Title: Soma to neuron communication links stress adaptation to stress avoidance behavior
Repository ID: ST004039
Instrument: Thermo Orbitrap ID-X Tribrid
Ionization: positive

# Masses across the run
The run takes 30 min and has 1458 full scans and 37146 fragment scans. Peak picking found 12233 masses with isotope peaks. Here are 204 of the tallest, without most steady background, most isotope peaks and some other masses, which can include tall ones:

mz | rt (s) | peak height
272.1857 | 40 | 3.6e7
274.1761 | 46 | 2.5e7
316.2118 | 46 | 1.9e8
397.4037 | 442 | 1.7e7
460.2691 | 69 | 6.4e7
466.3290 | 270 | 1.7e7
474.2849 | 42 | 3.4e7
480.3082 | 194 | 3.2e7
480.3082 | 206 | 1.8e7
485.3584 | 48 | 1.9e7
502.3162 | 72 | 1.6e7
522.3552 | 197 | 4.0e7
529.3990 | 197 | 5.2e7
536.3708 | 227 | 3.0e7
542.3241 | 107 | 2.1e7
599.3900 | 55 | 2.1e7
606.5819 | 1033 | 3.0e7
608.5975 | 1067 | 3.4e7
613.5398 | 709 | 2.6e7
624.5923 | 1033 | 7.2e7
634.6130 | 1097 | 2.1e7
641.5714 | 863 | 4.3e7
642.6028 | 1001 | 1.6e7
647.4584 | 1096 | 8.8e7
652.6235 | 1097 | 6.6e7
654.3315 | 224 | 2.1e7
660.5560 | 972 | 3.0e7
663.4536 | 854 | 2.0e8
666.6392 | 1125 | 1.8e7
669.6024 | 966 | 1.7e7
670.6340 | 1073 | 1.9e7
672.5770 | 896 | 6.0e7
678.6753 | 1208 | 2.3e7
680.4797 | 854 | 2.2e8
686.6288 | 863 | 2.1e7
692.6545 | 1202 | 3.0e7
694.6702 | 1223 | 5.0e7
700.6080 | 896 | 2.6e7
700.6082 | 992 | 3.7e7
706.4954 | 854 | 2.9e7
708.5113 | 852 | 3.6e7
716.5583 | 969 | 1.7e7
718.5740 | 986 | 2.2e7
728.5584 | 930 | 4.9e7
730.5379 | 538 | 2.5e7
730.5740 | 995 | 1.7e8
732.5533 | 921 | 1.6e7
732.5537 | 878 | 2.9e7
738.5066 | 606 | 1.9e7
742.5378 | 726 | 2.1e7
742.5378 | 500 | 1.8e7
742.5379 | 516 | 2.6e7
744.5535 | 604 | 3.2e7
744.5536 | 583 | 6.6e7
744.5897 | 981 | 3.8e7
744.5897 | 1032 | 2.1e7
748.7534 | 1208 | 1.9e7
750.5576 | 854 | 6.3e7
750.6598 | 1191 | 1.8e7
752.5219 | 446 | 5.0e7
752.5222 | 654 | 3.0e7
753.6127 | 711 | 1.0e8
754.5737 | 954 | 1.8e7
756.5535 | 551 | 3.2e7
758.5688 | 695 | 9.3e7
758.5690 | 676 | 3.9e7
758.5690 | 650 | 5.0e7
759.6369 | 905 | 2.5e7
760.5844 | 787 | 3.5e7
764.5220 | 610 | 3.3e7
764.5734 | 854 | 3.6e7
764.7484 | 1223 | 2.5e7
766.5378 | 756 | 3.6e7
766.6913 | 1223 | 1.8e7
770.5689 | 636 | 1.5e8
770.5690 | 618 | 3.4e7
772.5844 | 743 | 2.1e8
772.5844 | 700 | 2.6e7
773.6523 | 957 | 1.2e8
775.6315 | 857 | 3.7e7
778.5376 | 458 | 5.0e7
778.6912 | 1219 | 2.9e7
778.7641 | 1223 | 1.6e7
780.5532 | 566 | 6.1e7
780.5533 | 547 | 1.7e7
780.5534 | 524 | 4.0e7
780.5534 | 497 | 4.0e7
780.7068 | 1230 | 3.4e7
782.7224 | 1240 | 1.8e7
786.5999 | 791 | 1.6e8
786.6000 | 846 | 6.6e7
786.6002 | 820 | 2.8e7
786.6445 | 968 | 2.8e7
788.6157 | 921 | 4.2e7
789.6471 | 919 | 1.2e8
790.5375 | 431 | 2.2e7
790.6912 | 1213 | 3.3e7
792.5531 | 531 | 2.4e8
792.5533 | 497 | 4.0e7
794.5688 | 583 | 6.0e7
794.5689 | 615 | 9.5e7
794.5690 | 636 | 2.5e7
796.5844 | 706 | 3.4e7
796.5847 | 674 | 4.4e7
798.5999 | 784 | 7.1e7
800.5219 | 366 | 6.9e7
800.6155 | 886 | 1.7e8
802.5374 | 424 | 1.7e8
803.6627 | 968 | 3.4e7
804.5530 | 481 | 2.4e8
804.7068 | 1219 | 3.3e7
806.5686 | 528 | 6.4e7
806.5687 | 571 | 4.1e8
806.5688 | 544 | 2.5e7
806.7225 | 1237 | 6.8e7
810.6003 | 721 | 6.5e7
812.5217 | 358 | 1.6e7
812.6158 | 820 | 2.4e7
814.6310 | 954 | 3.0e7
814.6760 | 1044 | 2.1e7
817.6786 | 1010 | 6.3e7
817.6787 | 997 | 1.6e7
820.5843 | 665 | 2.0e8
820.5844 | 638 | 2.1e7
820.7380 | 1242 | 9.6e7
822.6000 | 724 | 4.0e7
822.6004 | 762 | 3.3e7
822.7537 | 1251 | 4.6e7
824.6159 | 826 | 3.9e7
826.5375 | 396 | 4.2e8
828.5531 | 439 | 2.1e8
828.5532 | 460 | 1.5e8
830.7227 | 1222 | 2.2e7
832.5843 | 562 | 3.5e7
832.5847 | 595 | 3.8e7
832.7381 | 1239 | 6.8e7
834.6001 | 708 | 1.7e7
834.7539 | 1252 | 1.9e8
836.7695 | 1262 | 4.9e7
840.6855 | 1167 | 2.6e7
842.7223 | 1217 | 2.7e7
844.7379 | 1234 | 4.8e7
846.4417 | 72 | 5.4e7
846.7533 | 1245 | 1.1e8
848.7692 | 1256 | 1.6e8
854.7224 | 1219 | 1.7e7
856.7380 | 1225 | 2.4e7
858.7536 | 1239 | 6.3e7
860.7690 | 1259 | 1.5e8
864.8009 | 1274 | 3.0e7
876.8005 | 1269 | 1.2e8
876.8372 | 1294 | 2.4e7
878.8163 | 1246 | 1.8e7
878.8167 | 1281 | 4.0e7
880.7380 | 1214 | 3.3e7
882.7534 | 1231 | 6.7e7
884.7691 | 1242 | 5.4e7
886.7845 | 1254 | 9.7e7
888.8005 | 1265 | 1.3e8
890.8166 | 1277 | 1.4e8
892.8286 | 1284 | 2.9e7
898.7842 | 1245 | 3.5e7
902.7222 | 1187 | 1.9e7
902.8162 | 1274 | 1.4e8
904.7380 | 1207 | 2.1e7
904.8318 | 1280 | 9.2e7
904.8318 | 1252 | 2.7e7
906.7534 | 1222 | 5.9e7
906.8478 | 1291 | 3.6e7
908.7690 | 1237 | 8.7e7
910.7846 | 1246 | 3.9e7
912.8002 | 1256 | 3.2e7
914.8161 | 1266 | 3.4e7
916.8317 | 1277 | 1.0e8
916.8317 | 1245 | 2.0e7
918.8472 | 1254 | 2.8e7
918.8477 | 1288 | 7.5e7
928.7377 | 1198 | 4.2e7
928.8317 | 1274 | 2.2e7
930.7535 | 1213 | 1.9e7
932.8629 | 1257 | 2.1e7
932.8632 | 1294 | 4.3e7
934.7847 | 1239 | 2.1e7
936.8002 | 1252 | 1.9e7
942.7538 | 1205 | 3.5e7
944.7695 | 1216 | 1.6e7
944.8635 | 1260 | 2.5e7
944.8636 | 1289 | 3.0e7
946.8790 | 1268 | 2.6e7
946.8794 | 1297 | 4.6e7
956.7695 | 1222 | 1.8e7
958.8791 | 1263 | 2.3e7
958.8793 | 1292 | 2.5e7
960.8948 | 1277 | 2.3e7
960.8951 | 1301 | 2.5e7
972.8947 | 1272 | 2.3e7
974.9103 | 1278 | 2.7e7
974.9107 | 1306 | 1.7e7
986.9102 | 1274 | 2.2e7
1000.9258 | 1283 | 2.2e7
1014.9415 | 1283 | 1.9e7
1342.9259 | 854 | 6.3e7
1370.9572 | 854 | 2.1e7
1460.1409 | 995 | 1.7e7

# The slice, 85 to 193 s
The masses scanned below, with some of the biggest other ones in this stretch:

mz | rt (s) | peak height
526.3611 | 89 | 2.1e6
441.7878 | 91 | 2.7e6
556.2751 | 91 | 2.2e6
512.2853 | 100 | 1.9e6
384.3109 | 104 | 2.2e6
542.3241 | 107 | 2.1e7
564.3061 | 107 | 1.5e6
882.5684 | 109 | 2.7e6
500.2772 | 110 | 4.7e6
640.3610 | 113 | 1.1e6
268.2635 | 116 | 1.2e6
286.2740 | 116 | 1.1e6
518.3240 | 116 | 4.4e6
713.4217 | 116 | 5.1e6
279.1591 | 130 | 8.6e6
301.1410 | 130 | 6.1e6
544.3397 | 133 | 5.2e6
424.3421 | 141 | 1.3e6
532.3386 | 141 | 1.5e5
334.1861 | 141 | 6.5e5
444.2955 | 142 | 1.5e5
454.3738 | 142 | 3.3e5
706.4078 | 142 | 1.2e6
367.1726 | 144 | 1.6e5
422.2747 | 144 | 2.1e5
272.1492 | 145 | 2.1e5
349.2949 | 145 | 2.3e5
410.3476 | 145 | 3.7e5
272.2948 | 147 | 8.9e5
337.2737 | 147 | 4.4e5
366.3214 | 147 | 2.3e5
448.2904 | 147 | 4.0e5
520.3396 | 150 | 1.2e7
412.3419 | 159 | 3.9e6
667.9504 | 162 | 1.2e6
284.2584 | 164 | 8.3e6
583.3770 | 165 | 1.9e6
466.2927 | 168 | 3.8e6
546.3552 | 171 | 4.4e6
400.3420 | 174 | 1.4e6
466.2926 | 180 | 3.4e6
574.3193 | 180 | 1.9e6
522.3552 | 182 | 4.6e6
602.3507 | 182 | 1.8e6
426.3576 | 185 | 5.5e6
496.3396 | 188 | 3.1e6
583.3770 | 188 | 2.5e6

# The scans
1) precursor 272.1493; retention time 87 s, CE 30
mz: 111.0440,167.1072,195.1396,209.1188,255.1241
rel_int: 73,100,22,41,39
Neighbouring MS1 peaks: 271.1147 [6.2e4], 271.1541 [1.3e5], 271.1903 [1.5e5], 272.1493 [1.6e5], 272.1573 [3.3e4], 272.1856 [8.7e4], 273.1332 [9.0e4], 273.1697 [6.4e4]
The ion is C13H22NO5+. This scan alone may not settle the call. (p = 0.92) The spectrum may be mixed.
Fragment ions: 167.1072 C10H15O2+; 111.0440 C6H7O2+

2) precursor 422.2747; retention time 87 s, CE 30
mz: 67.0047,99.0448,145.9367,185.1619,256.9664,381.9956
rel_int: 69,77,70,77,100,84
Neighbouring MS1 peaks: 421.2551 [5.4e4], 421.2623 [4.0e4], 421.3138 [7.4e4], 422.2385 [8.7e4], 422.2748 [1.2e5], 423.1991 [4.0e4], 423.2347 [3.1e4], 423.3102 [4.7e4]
Tentative composition C20H40NO8+. Another ion of the same compound would help confirm this. Much of the strong signal is not assigned to this ion. The spectrum may be mixed.

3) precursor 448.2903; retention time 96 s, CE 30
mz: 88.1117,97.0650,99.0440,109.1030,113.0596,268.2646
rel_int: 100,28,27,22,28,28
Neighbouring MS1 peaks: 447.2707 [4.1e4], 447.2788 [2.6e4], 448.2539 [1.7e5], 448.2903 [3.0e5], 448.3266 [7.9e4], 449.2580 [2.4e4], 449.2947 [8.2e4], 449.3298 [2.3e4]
Tentative composition C22H42NO8+. (p = 0.51).
Fragment ions: 113.0596 C6H9O2+; 99.0440 C5H7O2+; 97.0650 C6H9O+; 88.1117 C5H14N+

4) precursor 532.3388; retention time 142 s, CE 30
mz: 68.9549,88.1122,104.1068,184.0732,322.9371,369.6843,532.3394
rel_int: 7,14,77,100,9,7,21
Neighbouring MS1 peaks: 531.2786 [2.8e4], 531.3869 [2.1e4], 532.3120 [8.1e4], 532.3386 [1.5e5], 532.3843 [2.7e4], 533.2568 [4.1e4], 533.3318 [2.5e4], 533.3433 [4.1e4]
lysophosphatidylcholine; LPC 19:3; C27H50NO7P; [M+H]+.
Fragment ions: 532.3394 C27H51NO7P+ precursor; 184.0732 C5H15NO4P+; 104.1068 C5H14NO+; 88.1122 C5H14N+

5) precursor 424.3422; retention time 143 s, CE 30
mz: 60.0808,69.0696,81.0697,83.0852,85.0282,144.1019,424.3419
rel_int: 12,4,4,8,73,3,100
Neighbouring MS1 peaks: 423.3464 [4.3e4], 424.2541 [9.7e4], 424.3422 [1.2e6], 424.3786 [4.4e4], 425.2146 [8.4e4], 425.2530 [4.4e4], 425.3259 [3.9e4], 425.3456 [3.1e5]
The ion is C25H46NO4+. (p = 1.00). Class: Fatty Acyls.
Fragment ions: 424.3419 C25H46NO4+ precursor; 144.1019 C7H14NO2+; 85.0282 C4H5O2+; 83.0852 C6H11+; 81.0697 C6H9+; 69.0696 C5H9+; 60.0808 C3H10N+

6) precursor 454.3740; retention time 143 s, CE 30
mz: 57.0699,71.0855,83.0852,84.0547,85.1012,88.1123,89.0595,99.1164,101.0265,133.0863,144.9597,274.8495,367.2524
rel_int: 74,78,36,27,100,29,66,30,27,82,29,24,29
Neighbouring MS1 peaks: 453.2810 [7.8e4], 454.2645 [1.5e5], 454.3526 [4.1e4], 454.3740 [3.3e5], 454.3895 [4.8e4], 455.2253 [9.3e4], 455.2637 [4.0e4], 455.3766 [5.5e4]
Tentative composition C23H52NO7+. (p = 0.80).
Fragment ions: 133.0863 C6H13O3+; 99.1164 C7H15+; 89.0595 C4H9O2+; 85.1012 C6H13+; 83.0852 C6H11+; 71.0855 C5H11+; 57.0699 C4H9+

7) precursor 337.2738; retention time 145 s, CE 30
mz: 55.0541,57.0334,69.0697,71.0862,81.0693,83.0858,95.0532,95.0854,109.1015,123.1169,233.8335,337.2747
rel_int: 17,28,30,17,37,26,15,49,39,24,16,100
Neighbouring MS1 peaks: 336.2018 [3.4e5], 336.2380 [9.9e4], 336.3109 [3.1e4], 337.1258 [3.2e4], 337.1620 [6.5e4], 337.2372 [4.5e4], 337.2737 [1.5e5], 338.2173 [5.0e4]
The ion is C21H37O3+. (p = 0.99).
Fragment ions: 337.2747 C21H37O3+ precursor; 123.1169 C9H15+; 109.1015 C8H13+; 95.0854 C7H11+; 83.0858 C6H11+; 81.0693 C6H9+; 71.0862 C5H11+; 69.0697 C5H9+; 57.0334 C3H5O+; 55.0541 C4H7+

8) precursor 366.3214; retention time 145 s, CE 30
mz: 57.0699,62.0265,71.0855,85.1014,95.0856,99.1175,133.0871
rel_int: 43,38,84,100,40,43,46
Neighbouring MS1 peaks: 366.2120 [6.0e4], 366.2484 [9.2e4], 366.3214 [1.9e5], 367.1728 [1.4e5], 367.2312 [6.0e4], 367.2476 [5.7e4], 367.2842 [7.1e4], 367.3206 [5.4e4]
Likely formula C19H40O5 ([M+NH4]+, ion C19H44NO5+). (p = 0.96).
Fragment ions: 99.1175 C7H15+; 95.0856 C7H11+; 85.1014 C6H13+; 71.0855 C5H11+; 57.0699 C4H9+

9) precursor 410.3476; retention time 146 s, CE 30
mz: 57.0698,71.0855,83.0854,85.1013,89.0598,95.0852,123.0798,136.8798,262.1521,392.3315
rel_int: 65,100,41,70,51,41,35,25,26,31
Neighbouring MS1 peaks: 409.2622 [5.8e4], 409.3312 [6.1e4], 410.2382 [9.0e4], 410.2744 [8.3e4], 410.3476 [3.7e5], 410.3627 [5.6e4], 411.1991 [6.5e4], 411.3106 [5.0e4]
Likely formula C21H44O6 ([M+NH4]+, ion C21H48NO6+). (p = 0.72).
Possible structures for C21H44O6 [M+NH4]+ (probability): 2-[2-[2-[2-(2-undecoxyethoxy)ethoxy]ethoxy]ethoxy]ethanol, CCCCCCCCCCCOCCOCCOCCOCCOCCO: 30%; CCC(C)CCCCCCCOCCOCCOCCOCCOCCO: 5%; not listed: 65%
Fragment ions: 123.0798 C8H11O+; 95.0852 C7H11+; 85.1013 C6H13+; 83.0854 C6H11+; 71.0855 C5H11+; 57.0698 C4H9+

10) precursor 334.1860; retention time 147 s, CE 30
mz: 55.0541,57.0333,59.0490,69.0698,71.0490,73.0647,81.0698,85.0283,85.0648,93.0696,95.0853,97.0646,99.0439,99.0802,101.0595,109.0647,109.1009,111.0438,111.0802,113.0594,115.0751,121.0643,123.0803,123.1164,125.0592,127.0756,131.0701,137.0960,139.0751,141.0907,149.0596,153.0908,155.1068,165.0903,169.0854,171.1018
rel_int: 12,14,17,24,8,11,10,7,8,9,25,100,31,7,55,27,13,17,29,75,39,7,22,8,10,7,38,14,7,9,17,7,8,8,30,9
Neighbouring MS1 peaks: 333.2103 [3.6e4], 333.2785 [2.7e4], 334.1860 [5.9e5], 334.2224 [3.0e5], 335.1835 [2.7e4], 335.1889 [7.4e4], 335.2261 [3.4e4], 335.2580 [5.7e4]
The ion is C15H28NO7+. (p = 0.98).
Fragment ions: 171.1018 C9H15O3+; 169.0854 C9H13O3+; 165.0903 C10H13O2+; 155.1068 C9H15O2+; 153.0908 C9H13O2+; 149.0596 C9H9O2+; 141.0907 C8H13O2+; 139.0751 C8H11O2+; 137.0960 C9H13O+; 131.0701 C6H11O3+; 127.0756 C7H11O2+; 125.0592 C7H9O2+; 123.1164 C9H15+; 123.0803 C8H11O+; 121.0643 C8H9O+; 115.0751 C6H11O2+; 113.0594 C6H9O2+; 111.0802 C7H11O+; 111.0438 C6H7O2+; 109.1009 C8H13+; 109.0647 C7H9O+; 101.0595 C5H9O2+; 99.0802 C6H11O+; 99.0439 C5H7O2+; 97.0646 C6H9O+; 95.0853 C7H11+; 93.0696 C7H9+; 85.0648 C5H9O+; 85.0283 C4H5O2+; 81.0698 C6H9+; 73.0647 C4H9O+; 71.0490 C4H7O+; 69.0698 C5H9+; 59.0490 C3H7O+; 57.0333 C3H5O+; 55.0541 C4H7+

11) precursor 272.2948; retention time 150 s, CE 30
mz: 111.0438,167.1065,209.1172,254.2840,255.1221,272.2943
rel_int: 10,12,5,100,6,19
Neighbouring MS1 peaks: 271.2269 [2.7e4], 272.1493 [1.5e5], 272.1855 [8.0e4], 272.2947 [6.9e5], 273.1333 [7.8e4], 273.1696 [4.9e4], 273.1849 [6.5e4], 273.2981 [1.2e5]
Likely formula C17H37NO ([M+H]+, ion C17H38NO+). (p = 0.94).
Fragment ions: 272.2943 C17H38NO+ precursor; 254.2840 C17H36N+

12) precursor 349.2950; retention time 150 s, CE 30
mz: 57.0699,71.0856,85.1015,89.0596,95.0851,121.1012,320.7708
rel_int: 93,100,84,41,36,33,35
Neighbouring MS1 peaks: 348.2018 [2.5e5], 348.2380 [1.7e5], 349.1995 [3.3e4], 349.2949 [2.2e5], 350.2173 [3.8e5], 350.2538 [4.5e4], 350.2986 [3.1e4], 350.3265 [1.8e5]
Elutes with scan 8, and the two masses fit one molecule, C19H40O5, as [M+NH4]+ there and [M+H]+ here. So this ion is probably C19H41O5+.
Possible structures for C19H40O5 [M+H]+ (probability): 2-[2-[2-(2-undecoxyethoxy)ethoxy]ethoxy]ethanol, CCCCCCCCCCCOCCOCCOCCOCCO: 31%; 2-[2-[2-[2-(8-methyldecoxy)ethoxy]ethoxy]ethoxy]ethanol, CCC(C)CCCCCCCOCCOCCOCCOCCO: 4%; not listed: 65%
Fragment ions: 121.1012 C9H13+; 95.0851 C7H11+; 85.1015 C6H13+; 71.0856 C5H11+; 57.0699 C4H9+

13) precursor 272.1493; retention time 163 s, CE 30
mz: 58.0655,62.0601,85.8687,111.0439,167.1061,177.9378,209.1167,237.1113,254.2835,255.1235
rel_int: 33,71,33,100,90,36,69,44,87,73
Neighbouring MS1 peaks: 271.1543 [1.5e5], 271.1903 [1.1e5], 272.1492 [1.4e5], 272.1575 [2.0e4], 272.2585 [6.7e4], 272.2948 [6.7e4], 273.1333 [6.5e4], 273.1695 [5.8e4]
The ion is C13H22NO5+. (p = 0.96).
Fragment ions: 237.1113 C13H17O4+; 209.1167 C12H17O3+; 167.1061 C10H15O2+; 111.0439 C6H7O2+

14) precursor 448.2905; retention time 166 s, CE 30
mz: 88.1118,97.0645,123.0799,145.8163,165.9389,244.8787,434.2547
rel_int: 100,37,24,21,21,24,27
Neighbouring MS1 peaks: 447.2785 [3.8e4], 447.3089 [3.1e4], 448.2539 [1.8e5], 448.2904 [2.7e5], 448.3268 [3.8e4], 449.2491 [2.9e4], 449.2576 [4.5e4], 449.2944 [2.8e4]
Small ions: 123.0799 C8H11O+, 97.0645 C6H9O+, 88.1118 C5H14N+. Formula candidates: C22H42NO8+, score 0.50. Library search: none.

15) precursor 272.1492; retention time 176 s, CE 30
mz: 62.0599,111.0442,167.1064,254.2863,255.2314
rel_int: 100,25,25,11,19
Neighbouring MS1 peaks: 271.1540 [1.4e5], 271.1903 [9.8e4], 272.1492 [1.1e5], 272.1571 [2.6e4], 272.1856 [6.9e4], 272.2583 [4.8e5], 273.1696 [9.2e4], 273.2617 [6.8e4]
Tentative composition C13H22NO5+. This scan alone may not settle the call. (p = 0.86) The spectrum may be mixed.
Fragment ions: 167.1064 C10H15O2+; 111.0442 C6H7O2+

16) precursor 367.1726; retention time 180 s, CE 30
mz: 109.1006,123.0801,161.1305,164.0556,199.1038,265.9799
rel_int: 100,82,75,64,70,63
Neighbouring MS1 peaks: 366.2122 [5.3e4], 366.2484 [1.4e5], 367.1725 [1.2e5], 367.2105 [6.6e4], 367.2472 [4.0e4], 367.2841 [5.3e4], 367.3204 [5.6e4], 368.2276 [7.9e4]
The ion is C17H28NaO7+. Another ion of the same compound would help confirm this. (p = 0.95).
Fragment ions: 123.0801 C8H11O+; 109.1006 C8H13+

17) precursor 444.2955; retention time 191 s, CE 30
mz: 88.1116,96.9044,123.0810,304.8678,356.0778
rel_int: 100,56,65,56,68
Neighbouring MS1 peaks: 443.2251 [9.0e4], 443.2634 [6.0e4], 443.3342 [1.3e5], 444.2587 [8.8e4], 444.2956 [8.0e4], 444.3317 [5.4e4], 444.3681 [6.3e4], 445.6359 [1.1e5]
Tentative composition C23H42NO7+. The spectrum may be mixed.

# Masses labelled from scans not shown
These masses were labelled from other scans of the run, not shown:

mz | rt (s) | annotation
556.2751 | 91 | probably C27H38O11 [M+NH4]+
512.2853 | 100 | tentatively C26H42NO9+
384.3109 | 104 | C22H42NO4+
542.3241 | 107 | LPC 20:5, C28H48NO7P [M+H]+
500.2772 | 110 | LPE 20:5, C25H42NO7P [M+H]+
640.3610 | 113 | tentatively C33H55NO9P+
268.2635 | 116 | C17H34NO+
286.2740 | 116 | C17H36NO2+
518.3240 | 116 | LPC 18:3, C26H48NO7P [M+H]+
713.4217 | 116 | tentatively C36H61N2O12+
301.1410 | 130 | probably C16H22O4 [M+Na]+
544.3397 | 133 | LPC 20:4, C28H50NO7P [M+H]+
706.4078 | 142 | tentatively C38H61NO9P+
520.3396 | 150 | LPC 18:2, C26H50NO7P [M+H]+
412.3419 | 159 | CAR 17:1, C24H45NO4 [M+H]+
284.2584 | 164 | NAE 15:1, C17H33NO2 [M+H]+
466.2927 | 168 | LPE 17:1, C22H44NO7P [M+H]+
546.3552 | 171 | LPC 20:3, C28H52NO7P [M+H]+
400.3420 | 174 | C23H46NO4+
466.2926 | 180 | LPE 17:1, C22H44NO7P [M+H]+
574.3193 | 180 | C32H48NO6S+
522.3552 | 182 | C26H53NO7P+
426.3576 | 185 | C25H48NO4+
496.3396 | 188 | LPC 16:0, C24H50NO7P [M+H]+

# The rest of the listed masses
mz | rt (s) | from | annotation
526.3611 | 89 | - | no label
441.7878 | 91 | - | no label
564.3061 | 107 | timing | probably [M+Na]+ of the molecule that gives 542.3241 (LPC 20:5)
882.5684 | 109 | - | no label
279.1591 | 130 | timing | probably [M+H]+ of the molecule that gives 301.1410 (C16H22O4)
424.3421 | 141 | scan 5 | C25H46NO4+
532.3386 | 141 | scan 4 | LPC 19:3, C27H50NO7P [M+H]+
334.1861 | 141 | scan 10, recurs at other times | C15H28NO7+ (perhaps background, or a peak's tail)
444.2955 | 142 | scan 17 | tentatively C23H42NO7+ (the spectrum may be mixed)
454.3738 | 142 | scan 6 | tentatively C23H52NO7+
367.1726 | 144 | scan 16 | probably C17H28NaO7+
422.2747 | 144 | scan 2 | tentatively C20H40NO8+ (the spectrum may be mixed)
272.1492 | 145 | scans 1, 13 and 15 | probably C13H22NO5+ (the spectrum may be mixed)
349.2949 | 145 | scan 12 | probably C19H40O5 [M+H]+
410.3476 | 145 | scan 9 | probably C21H44O6 [M+NH4]+
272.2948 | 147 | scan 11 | probably C17H37NO [M+H]+
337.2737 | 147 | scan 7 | C21H37O3+
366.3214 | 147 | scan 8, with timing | probably [M+NH4]+ of the molecule that gives 349.2949 (C19H40O5)
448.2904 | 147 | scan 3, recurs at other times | tentatively C22H42NO8+ (perhaps background, or a peak's tail)
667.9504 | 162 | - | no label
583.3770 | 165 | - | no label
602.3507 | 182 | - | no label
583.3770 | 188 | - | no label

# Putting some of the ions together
- At 107 s, 2 masses probably come from one molecule, LPC 20:5 (C28H48NO7P): 542.3241 [M+H]+ and 564.3061 [M+Na]+.
- At 130 s, 2 masses probably come from one molecule, C16H22O4: 301.1410 [M+Na]+ and 279.1591 [M+H]+.
- At 145 s, 2 masses probably come from one molecule, C19H40O5: 349.2949 [M+H]+ and 366.3214 [M+NH4]+.